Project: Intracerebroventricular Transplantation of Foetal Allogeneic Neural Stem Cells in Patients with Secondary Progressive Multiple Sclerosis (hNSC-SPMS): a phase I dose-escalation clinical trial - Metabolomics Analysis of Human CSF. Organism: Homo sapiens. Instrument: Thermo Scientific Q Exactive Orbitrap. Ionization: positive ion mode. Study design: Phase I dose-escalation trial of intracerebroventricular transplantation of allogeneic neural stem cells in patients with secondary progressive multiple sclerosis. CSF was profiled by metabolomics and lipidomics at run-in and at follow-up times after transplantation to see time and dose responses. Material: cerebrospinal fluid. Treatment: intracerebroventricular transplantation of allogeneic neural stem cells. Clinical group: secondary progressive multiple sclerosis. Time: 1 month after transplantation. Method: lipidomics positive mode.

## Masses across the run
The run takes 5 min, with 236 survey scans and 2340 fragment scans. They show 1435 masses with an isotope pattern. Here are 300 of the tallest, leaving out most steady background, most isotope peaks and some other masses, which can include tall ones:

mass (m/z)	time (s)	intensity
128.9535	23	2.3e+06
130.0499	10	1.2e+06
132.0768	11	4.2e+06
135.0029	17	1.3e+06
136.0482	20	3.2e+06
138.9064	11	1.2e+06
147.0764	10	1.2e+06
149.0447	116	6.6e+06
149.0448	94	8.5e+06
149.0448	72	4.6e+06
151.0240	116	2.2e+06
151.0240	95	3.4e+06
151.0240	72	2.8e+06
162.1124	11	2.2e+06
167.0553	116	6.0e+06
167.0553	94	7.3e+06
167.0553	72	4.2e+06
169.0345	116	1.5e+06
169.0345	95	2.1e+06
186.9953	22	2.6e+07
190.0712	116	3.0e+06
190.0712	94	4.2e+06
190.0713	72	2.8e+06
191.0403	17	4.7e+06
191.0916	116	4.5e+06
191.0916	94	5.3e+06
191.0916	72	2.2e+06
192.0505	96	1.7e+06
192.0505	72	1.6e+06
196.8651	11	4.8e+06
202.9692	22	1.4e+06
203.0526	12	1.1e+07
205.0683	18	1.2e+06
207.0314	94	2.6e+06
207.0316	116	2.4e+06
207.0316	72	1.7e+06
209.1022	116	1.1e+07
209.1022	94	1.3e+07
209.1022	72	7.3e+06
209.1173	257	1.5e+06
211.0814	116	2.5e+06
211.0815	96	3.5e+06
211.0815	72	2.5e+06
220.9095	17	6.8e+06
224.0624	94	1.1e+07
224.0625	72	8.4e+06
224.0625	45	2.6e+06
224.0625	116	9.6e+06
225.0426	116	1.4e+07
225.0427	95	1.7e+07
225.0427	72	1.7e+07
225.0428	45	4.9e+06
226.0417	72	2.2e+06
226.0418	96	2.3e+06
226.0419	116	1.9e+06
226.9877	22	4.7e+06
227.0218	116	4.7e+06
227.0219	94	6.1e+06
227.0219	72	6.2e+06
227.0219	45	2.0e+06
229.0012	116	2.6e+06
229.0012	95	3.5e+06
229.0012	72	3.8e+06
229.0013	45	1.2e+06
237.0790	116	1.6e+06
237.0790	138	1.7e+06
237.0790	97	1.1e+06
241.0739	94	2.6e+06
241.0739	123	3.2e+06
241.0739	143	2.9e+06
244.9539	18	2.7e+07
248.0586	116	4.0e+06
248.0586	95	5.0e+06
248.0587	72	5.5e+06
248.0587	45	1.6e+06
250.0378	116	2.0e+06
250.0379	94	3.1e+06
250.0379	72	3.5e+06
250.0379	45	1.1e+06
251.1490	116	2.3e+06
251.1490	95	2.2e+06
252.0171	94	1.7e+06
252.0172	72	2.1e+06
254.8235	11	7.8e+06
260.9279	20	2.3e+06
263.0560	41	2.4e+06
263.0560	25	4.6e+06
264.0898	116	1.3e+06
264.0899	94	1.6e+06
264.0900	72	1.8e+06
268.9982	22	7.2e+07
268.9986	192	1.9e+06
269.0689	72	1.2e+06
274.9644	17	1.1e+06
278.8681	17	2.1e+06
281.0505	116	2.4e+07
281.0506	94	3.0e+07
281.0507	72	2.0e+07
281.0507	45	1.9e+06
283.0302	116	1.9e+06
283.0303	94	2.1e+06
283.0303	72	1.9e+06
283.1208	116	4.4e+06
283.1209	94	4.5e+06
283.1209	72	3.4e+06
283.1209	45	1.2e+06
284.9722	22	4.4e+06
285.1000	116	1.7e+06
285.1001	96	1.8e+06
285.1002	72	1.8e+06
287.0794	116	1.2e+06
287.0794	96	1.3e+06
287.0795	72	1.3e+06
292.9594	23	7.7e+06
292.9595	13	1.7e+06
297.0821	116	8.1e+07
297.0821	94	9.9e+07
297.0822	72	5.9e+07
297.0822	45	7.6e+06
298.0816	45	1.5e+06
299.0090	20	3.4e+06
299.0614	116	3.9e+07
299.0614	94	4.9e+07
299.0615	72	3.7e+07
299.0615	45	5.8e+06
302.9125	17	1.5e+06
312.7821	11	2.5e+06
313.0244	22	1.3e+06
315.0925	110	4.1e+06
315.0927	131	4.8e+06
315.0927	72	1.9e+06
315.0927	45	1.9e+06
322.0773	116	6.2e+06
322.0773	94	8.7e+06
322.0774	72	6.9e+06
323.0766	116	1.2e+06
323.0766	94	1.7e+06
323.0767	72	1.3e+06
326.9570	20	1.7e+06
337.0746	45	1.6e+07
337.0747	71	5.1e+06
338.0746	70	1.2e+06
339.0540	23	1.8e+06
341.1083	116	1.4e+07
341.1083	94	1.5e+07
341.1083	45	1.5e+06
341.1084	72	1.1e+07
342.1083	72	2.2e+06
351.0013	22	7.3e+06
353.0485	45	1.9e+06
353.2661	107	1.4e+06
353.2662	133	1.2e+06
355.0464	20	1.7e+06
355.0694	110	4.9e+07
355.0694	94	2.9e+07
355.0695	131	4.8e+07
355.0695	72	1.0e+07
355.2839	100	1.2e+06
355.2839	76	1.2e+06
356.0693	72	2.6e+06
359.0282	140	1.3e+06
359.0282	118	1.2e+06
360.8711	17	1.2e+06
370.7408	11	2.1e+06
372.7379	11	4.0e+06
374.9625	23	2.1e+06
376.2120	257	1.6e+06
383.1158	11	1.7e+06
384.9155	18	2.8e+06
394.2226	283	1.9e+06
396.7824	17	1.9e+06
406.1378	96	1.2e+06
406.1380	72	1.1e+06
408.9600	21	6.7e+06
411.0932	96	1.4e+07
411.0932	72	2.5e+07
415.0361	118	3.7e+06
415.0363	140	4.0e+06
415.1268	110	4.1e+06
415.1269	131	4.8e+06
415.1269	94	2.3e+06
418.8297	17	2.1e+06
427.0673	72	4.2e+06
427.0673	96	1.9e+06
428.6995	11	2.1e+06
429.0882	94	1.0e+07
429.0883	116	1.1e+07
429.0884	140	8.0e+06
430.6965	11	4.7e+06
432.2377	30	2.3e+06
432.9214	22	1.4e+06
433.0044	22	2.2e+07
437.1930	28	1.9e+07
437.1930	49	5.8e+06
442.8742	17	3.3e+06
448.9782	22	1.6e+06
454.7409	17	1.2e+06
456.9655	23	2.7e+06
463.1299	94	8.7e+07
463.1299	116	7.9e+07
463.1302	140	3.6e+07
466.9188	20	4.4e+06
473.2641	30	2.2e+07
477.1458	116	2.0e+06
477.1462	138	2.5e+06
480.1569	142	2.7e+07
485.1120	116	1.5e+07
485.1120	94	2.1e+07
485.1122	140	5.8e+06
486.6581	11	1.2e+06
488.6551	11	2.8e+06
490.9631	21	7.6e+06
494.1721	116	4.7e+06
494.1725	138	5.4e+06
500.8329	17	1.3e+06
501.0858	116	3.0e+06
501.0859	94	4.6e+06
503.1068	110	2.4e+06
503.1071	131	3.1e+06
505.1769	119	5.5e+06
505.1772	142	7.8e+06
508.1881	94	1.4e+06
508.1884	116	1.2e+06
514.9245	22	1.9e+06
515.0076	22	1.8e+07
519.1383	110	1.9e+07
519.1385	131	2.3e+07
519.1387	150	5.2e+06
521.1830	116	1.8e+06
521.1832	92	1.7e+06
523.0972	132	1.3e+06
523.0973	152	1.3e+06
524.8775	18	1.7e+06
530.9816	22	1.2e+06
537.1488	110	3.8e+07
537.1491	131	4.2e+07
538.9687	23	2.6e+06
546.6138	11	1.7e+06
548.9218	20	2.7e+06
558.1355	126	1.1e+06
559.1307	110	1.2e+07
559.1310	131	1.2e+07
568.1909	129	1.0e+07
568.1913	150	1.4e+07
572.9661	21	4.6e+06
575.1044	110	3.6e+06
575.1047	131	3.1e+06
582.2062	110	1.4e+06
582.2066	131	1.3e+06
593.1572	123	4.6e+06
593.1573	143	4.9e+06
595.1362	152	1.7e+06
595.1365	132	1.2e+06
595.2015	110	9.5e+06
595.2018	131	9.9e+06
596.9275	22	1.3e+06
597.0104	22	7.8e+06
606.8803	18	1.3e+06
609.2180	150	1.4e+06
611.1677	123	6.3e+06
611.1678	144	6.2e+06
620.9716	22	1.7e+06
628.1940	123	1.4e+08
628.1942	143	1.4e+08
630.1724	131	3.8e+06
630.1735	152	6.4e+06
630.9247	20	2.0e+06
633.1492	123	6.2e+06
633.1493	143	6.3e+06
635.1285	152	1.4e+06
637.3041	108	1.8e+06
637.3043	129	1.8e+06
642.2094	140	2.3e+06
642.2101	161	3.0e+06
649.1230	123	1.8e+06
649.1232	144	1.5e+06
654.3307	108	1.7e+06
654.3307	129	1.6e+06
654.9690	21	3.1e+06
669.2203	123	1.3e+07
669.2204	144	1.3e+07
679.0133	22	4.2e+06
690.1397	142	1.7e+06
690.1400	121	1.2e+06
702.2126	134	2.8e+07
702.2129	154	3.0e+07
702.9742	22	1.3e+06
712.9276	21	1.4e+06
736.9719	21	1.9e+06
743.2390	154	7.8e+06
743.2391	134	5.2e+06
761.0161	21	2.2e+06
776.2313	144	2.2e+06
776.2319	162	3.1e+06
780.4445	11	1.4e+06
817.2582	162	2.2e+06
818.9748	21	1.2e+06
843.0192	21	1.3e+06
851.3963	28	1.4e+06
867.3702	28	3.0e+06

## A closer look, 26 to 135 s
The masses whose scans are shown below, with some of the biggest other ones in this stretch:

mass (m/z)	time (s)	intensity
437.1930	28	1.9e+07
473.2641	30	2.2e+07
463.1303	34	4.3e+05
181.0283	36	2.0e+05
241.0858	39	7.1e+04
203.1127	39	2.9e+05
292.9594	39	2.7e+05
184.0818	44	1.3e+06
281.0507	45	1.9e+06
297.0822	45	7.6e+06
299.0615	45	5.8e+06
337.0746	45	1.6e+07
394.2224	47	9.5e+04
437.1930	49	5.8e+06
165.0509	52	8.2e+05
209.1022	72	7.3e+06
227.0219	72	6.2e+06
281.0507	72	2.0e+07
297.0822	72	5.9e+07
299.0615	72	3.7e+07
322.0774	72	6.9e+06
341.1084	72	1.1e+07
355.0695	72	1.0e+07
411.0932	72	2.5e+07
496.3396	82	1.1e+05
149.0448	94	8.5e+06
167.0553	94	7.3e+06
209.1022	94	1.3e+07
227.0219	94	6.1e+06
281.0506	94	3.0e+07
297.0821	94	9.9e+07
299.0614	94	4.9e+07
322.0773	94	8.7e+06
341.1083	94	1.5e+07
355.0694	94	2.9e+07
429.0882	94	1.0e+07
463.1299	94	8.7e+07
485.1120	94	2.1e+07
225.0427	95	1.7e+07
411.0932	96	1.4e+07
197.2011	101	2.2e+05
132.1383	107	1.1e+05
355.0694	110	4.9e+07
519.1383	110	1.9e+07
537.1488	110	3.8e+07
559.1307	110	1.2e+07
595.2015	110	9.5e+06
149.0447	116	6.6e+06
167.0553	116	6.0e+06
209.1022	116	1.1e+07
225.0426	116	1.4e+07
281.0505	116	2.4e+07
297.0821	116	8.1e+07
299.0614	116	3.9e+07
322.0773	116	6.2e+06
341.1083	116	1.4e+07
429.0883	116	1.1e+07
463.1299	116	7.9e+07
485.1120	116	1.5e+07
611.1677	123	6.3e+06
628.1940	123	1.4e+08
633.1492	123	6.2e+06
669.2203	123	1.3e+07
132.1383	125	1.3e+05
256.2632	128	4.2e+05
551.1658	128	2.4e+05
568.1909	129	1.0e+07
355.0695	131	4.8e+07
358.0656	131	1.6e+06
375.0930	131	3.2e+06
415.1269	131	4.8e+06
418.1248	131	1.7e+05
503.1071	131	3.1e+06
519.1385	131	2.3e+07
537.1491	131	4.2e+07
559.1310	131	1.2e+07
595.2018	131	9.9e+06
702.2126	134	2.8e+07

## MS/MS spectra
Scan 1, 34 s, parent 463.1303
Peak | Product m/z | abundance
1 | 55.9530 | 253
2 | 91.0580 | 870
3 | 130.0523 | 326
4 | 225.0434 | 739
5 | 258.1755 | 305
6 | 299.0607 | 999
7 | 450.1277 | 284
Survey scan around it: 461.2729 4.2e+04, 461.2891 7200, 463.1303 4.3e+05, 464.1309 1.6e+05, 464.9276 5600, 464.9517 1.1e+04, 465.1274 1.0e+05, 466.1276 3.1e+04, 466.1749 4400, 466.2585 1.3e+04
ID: Likely siloxane background ion.

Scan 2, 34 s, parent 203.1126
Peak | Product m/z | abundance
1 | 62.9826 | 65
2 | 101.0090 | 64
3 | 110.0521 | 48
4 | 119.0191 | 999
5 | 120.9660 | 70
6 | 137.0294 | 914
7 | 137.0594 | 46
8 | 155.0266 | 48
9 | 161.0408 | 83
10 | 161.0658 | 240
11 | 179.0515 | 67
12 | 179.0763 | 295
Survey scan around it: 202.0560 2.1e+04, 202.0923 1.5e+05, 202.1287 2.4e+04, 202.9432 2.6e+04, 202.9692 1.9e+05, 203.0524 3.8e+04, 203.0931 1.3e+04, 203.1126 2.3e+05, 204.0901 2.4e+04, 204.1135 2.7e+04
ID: Likely magnesium adduct ion: MgC8H19O4+. The spectrum may be mixed.

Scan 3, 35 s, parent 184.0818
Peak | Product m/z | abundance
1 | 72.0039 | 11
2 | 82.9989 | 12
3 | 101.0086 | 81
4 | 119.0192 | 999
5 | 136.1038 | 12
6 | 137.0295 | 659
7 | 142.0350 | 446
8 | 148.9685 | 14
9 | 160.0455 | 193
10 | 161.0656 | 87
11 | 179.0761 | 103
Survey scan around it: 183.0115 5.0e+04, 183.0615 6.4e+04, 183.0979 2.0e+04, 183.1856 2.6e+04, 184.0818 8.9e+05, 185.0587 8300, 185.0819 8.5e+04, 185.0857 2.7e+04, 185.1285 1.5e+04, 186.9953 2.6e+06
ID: Likely magnesium adduct ion: MgC7H14NO3+.

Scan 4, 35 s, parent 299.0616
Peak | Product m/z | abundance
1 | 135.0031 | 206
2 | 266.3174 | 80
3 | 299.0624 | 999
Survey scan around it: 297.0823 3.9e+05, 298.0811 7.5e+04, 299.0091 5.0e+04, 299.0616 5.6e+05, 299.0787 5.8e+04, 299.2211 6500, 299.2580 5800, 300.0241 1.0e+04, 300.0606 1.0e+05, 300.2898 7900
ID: Ion formula probably C12H16N2O3PS+. A better scan would help confirm this.

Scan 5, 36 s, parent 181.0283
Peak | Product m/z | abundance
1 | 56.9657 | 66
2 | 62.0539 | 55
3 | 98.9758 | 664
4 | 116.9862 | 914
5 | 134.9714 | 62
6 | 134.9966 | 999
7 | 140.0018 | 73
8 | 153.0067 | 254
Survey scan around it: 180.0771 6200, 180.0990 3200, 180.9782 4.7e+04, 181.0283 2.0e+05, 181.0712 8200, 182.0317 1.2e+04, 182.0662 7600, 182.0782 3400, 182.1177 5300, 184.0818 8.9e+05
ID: Likely calcium adduct ion: CaC6H9N2O2+.

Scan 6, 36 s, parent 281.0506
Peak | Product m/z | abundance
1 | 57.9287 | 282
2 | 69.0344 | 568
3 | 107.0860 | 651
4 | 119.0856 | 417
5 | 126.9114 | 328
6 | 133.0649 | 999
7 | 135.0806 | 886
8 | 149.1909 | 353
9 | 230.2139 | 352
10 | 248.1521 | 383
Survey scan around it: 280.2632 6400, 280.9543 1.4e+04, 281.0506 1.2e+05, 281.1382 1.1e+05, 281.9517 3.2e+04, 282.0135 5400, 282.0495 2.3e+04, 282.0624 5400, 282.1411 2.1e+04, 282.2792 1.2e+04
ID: Likely siloxane background ion. A better scan would help confirm this. The spectrum may be mixed.

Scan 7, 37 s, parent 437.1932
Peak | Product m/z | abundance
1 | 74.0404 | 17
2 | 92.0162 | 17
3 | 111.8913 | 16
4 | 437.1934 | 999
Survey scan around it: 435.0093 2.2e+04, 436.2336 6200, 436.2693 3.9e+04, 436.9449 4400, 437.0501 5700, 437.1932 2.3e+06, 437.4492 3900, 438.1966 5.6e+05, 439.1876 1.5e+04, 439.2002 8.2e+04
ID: Ion formula probably C24H30NaO6+. A better scan would help confirm this.

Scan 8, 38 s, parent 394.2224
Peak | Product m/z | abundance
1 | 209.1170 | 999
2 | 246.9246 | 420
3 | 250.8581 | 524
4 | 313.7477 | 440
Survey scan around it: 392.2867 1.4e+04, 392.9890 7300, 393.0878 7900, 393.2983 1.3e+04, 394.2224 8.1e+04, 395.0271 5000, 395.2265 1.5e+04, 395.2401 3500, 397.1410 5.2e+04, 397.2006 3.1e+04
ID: Ion formula probably C21H32NO6+. Much of the strong signal is not assigned to this ion.

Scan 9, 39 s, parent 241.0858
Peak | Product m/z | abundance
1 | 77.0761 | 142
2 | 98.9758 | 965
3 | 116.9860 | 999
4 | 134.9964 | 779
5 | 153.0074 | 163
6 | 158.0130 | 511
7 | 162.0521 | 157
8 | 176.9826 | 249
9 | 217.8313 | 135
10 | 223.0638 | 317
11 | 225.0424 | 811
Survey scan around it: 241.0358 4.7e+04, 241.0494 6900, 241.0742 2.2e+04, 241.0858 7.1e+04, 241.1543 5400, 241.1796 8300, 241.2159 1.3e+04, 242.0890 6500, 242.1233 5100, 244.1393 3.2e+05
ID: Likely calcium adduct ion: CaC9H17N2O3+. The spectrum may be mixed.

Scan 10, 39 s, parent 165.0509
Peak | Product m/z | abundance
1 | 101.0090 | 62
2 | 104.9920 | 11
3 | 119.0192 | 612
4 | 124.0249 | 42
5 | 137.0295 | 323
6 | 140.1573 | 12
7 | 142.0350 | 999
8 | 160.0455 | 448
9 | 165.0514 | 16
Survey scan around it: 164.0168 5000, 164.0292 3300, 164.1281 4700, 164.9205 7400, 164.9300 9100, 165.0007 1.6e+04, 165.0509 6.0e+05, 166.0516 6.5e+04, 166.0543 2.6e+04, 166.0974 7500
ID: Likely magnesium adduct ion: MgC6H9N2O2+.

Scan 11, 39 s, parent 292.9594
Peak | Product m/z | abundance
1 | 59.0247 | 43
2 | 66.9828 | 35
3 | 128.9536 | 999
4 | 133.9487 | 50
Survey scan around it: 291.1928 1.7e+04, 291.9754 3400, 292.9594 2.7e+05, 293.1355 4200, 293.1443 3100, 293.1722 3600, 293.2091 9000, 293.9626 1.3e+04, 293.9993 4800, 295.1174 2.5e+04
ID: Likely inorganic or metal-containing ion.

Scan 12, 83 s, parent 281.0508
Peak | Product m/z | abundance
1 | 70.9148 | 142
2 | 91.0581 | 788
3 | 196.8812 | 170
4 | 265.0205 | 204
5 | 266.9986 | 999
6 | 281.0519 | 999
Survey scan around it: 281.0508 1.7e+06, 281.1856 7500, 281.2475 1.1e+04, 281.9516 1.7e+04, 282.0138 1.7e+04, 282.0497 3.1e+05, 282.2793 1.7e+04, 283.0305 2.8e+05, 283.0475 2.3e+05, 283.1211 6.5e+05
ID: Likely siloxane background ion.

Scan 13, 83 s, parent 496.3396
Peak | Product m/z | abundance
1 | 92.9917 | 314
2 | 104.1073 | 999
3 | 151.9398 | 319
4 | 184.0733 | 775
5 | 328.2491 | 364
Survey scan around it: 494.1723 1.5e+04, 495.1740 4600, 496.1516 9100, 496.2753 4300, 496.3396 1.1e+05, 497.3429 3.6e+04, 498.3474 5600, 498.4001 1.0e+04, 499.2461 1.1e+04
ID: LPC 16:0, C24H50NO7P, [M+H]+; lysophosphatidylcholine by its class-specific fragments.
Peak formulas, by exact mass: 104.1073 C5H14NO+; 184.0733 C5H15NO4P+; 328.2491 C18H34NO4+

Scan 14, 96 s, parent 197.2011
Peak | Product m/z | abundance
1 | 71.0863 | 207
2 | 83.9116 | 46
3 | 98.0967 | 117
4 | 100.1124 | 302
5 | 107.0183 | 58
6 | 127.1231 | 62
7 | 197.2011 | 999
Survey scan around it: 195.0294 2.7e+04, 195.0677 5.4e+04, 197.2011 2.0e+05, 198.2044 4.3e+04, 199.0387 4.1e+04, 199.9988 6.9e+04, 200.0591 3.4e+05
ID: Ion formula C12H25N2+; adduct and structure open.
Peak formulas, by exact mass: 71.0863 C5H11+ loss of C7H14N2; 98.0967 C6H12N+ loss of C6H13N; 100.1124 C6H14N+ loss of C6H11N; 127.1231 C7H15N2+ loss of C5H10; 197.2011 precursor

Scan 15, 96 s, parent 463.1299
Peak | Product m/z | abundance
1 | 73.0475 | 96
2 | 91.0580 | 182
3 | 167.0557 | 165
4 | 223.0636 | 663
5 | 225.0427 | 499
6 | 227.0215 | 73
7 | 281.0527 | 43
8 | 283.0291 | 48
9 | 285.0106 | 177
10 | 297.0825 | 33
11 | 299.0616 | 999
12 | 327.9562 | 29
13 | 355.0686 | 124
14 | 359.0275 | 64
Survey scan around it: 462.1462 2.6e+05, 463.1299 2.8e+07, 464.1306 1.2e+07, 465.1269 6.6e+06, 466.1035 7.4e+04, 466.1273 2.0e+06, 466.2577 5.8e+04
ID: Likely siloxane background ion.

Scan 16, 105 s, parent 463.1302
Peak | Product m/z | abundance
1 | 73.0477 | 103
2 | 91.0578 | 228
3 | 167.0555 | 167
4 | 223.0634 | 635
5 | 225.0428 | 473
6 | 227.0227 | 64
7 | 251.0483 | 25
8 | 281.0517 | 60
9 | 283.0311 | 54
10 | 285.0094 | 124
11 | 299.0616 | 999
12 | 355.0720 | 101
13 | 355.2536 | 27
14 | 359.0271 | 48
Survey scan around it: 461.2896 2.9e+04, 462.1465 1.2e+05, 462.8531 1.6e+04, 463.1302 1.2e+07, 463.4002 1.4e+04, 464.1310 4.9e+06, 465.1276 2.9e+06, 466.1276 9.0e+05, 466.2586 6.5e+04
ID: Likely siloxane background ion.

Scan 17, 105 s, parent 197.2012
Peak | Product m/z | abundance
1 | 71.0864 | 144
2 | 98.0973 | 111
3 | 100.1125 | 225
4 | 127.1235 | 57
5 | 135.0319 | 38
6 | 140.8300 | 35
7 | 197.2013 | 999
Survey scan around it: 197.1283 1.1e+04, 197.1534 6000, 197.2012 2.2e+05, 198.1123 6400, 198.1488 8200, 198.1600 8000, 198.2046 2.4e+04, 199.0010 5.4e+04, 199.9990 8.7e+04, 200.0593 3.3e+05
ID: Ion formula C12H25N2+; adduct and structure open.
Peak formulas, by exact mass: 71.0864 C5H11+ loss of C7H14N2; 98.0973 C6H12N+ loss of C6H13N; 100.1125 C6H14N+ loss of C6H11N; 127.1235 C7H15N2+ loss of C5H10; 197.2013 precursor

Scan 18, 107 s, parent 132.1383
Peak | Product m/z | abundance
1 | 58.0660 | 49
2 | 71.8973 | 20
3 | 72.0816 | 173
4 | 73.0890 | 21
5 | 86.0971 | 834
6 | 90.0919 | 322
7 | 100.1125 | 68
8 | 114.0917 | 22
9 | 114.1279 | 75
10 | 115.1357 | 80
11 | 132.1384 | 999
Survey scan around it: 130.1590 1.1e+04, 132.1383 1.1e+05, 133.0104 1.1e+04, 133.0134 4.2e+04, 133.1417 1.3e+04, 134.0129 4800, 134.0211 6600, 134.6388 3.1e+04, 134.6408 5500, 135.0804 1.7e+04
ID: Ion formula C7H18NO+; adduct and structure open.
Peak formulas, by exact mass: 58.0660 C3H8N+ loss of C4H10O; 72.0816 C4H10N+ loss of C3H8O; 86.0971 C5H12N+ loss of C2H6O; 90.0919 C4H12NO+ loss of C3H6; 100.1125 C6H14N+ loss of CH4O; 114.1279 C7H16N+ loss of H2O; 132.1384 precursor

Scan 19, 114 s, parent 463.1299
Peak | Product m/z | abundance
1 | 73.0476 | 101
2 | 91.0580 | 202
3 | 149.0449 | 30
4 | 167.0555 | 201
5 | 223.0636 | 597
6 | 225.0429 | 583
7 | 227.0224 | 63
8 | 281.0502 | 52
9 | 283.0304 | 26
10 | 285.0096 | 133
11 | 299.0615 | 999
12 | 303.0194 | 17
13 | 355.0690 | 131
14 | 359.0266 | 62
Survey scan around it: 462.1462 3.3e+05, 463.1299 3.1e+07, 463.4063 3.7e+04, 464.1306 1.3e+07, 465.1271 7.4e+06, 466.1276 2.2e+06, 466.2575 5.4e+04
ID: Likely siloxane background ion.

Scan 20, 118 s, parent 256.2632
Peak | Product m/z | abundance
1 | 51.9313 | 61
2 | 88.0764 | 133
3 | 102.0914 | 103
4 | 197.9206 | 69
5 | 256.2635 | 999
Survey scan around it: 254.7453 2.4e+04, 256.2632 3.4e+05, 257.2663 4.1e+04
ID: Ion formula C16H34NO+; adduct and structure open.
Candidates for C16H33NO [M+H]+, with the chance of each: 0.22 N-tetradecylacetamide, CCCCCCCCCCCCCCNC(C)=O; 0.08 Palmitamide, CCCCCCCCCCCCCCCC(N)=O; 0.06 N-(12-methyltridecyl)acetamide, CC(=O)NCCCCCCCCCCCC(C)C; 0.64 other
Peak formulas, by exact mass: 88.0764 C4H10NO+ loss of C12H24; 102.0914 C5H12NO+ loss of C11H22; 256.2635 precursor

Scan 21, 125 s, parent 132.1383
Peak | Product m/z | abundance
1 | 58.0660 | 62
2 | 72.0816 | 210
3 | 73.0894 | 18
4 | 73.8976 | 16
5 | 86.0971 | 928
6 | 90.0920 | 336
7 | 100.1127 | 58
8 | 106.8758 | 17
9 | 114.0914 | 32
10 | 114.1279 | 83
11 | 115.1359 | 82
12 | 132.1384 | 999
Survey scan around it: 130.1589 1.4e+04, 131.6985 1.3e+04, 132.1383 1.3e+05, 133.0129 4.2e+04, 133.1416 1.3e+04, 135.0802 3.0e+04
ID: Ion formula C7H18NO+; adduct and structure open. Class: Organonitrogen compounds.
Peak formulas, by exact mass: 58.0660 C3H8N+ loss of C4H10O; 72.0816 C4H10N+ loss of C3H8O; 86.0971 C5H12N+ loss of C2H6O; 90.0920 C4H12NO+ loss of C3H6; 100.1127 C6H14N+ loss of CH4O; 114.1279 C7H16N+ loss of H2O; 132.1384 precursor

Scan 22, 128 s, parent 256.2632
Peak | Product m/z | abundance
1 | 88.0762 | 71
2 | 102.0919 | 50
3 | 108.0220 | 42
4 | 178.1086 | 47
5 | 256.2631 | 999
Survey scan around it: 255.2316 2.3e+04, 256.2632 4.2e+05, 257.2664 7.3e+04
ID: Ion formula C16H34NO+; adduct and structure open.
Candidates for C16H33NO [M+H]+, with the chance of each: 0.31 Palmitamide, CCCCCCCCCCCCCCCC(N)=O; 0.06 N-(12-methyltridecyl)acetamide, CC(=O)NCCCCCCCCCCCC(C)C; 0.04 N-tetradecylacetamide, CCCCCCCCCCCCCCNC(C)=O; 0.59 other
Peak formulas, by exact mass: 88.0762 C4H10NO+ loss of C12H24; 102.0919 C5H12NO+ loss of C11H22; 256.2631 precursor

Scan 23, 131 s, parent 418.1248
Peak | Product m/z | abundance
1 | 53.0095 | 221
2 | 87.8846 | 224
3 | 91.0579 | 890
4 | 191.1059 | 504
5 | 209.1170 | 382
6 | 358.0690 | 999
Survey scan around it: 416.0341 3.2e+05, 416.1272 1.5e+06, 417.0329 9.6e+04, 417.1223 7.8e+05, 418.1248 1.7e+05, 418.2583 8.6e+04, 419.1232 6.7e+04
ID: Formula candidates: C20H24N3O3S2+ 0.52. Top candidate: [M+H]+ of C20H23N3O3S2. Under C20H24N3O3S2+: assigned product ions: 358.0690 C17H16N3O2S2+, 209.1170 C12H17O3+, 91.0579 C4H11S+.

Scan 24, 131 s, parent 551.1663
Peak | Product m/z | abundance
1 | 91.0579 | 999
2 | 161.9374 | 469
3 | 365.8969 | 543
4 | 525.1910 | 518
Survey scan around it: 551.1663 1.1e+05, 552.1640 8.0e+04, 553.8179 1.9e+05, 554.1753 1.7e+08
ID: Likely siloxane background ion. A better scan would help confirm this.

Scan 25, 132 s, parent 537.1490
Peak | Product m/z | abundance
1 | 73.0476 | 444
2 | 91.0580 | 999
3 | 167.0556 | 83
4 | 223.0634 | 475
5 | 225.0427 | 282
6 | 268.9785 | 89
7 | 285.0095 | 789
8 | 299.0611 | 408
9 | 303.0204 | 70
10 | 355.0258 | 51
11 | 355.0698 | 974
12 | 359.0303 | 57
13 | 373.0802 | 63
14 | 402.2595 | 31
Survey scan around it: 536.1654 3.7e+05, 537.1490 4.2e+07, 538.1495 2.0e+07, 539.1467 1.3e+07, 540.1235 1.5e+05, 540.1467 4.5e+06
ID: Likely siloxane background ion.

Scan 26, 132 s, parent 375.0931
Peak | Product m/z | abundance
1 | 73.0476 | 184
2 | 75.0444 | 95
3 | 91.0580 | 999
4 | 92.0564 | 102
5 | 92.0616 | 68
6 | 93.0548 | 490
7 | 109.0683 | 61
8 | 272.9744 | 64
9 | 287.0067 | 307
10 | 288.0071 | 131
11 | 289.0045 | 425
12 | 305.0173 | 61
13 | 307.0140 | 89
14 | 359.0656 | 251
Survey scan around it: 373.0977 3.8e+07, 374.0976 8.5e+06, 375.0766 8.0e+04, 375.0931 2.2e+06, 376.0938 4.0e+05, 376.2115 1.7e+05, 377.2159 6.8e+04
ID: Unassigned.

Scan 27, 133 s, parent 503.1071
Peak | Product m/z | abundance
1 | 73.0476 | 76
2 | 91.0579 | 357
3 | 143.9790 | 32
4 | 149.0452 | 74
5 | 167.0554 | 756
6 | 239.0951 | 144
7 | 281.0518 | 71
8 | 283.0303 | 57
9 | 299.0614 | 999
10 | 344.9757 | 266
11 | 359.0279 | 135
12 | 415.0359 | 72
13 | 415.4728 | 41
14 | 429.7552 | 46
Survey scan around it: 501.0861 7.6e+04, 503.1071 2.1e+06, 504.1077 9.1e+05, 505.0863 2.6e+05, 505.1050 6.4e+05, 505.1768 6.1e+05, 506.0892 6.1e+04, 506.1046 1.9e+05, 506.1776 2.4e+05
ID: Likely siloxane background ion.

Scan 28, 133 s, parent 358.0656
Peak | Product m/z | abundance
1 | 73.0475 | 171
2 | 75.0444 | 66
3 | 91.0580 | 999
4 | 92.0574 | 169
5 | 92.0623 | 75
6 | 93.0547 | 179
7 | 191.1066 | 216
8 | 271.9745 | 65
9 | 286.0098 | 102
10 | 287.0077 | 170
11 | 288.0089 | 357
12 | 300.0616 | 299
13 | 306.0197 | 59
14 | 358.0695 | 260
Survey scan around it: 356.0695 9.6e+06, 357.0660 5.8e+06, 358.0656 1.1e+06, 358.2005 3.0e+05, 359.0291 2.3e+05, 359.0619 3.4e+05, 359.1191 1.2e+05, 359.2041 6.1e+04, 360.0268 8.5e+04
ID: Unknown.

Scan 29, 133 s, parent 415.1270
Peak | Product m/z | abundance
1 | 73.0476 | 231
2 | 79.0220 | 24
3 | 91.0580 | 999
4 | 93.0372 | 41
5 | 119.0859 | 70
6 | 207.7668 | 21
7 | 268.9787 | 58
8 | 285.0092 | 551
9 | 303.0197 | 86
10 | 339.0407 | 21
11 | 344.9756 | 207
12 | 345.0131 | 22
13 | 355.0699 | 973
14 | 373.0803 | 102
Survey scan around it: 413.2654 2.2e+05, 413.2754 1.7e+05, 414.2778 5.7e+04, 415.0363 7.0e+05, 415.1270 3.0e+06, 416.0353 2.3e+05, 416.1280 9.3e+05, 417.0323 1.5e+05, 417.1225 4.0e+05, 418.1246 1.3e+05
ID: Likely siloxane background ion.

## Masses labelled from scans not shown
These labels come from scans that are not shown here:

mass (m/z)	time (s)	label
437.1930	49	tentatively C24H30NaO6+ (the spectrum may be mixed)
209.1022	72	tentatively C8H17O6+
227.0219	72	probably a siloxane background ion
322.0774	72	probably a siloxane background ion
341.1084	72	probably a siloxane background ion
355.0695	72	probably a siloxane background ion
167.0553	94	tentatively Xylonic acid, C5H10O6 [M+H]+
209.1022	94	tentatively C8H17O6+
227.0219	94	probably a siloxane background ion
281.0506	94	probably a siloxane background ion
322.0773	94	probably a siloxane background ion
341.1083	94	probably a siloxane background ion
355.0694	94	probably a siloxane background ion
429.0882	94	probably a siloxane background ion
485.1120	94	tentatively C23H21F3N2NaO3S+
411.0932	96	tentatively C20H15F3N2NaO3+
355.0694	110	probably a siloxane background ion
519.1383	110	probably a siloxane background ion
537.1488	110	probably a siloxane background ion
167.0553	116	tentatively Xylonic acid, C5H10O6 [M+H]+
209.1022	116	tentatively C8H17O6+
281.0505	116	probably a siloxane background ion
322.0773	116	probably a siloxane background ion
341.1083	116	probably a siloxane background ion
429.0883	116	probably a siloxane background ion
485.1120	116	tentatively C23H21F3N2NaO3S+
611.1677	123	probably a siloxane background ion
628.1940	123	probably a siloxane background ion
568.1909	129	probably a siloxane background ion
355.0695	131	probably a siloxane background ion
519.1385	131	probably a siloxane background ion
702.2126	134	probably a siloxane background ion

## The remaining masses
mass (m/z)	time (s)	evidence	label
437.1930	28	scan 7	tentatively C24H30NaO6+
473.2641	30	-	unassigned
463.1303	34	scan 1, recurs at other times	probably a siloxane background ion (perhaps background, or a peak's tail)
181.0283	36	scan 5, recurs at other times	probably a calcium adduct ion (perhaps background, or a peak's tail)
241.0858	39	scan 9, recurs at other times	probably a calcium adduct ion (perhaps background, or a peak's tail)
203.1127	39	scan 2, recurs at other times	probably a magnesium adduct ion (perhaps background, or a peak's tail)
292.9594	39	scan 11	probably an inorganic or metal-containing ion
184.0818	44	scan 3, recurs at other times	probably a magnesium adduct ion (perhaps background, or a peak's tail)
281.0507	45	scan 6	probably a siloxane background ion
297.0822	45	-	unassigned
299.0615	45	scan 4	tentatively C12H16N2O3PS+
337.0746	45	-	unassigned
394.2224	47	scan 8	tentatively C21H32NO6+ (the spectrum may be mixed)
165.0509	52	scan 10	probably a magnesium adduct ion
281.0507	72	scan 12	probably a siloxane background ion
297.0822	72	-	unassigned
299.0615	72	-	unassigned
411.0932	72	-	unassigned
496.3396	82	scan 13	LPC 16:0, C24H50NO7P [M+H]+
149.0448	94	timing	probably [M+H-H2O]+ of the molecule that gives 167.0553 (tentatively Xylonic acid)
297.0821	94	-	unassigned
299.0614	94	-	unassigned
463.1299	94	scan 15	probably a siloxane background ion
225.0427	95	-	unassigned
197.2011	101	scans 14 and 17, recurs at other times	C12H25N2+ (perhaps background, or a peak's tail)
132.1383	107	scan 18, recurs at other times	C7H18NO+ (perhaps background, or a peak's tail)
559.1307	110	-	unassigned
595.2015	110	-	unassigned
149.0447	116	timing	probably [M+H-H2O]+ of the molecule that gives 167.0553 (tentatively Xylonic acid)
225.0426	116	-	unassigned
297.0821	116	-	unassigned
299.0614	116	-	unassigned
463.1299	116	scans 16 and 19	probably a siloxane background ion
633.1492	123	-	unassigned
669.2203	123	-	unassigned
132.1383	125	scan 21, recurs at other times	C7H18NO+ (perhaps background, or a peak's tail)
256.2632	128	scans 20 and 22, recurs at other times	C16H34NO+ (perhaps background, or a peak's tail)
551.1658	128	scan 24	probably a siloxane background ion
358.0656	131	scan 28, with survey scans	probably an isotope peak of 355.0695
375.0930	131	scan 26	unassigned
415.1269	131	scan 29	probably a siloxane background ion
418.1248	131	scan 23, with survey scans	probably an isotope peak of 415.1269
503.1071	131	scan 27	probably a siloxane background ion
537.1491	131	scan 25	probably a siloxane background ion
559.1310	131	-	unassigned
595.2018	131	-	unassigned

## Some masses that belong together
- At 94 s, 2 masses probably come from one molecule, tentatively Xylonic acid (C5H10O6): 167.0553 [M+H]+ and 149.0448 [M+H-H2O]+.
- At 116 s, 2 masses probably come from one molecule, tentatively Xylonic acid (C5H10O6): 167.0553 [M+H]+ and 149.0447 [M+H-H2O]+.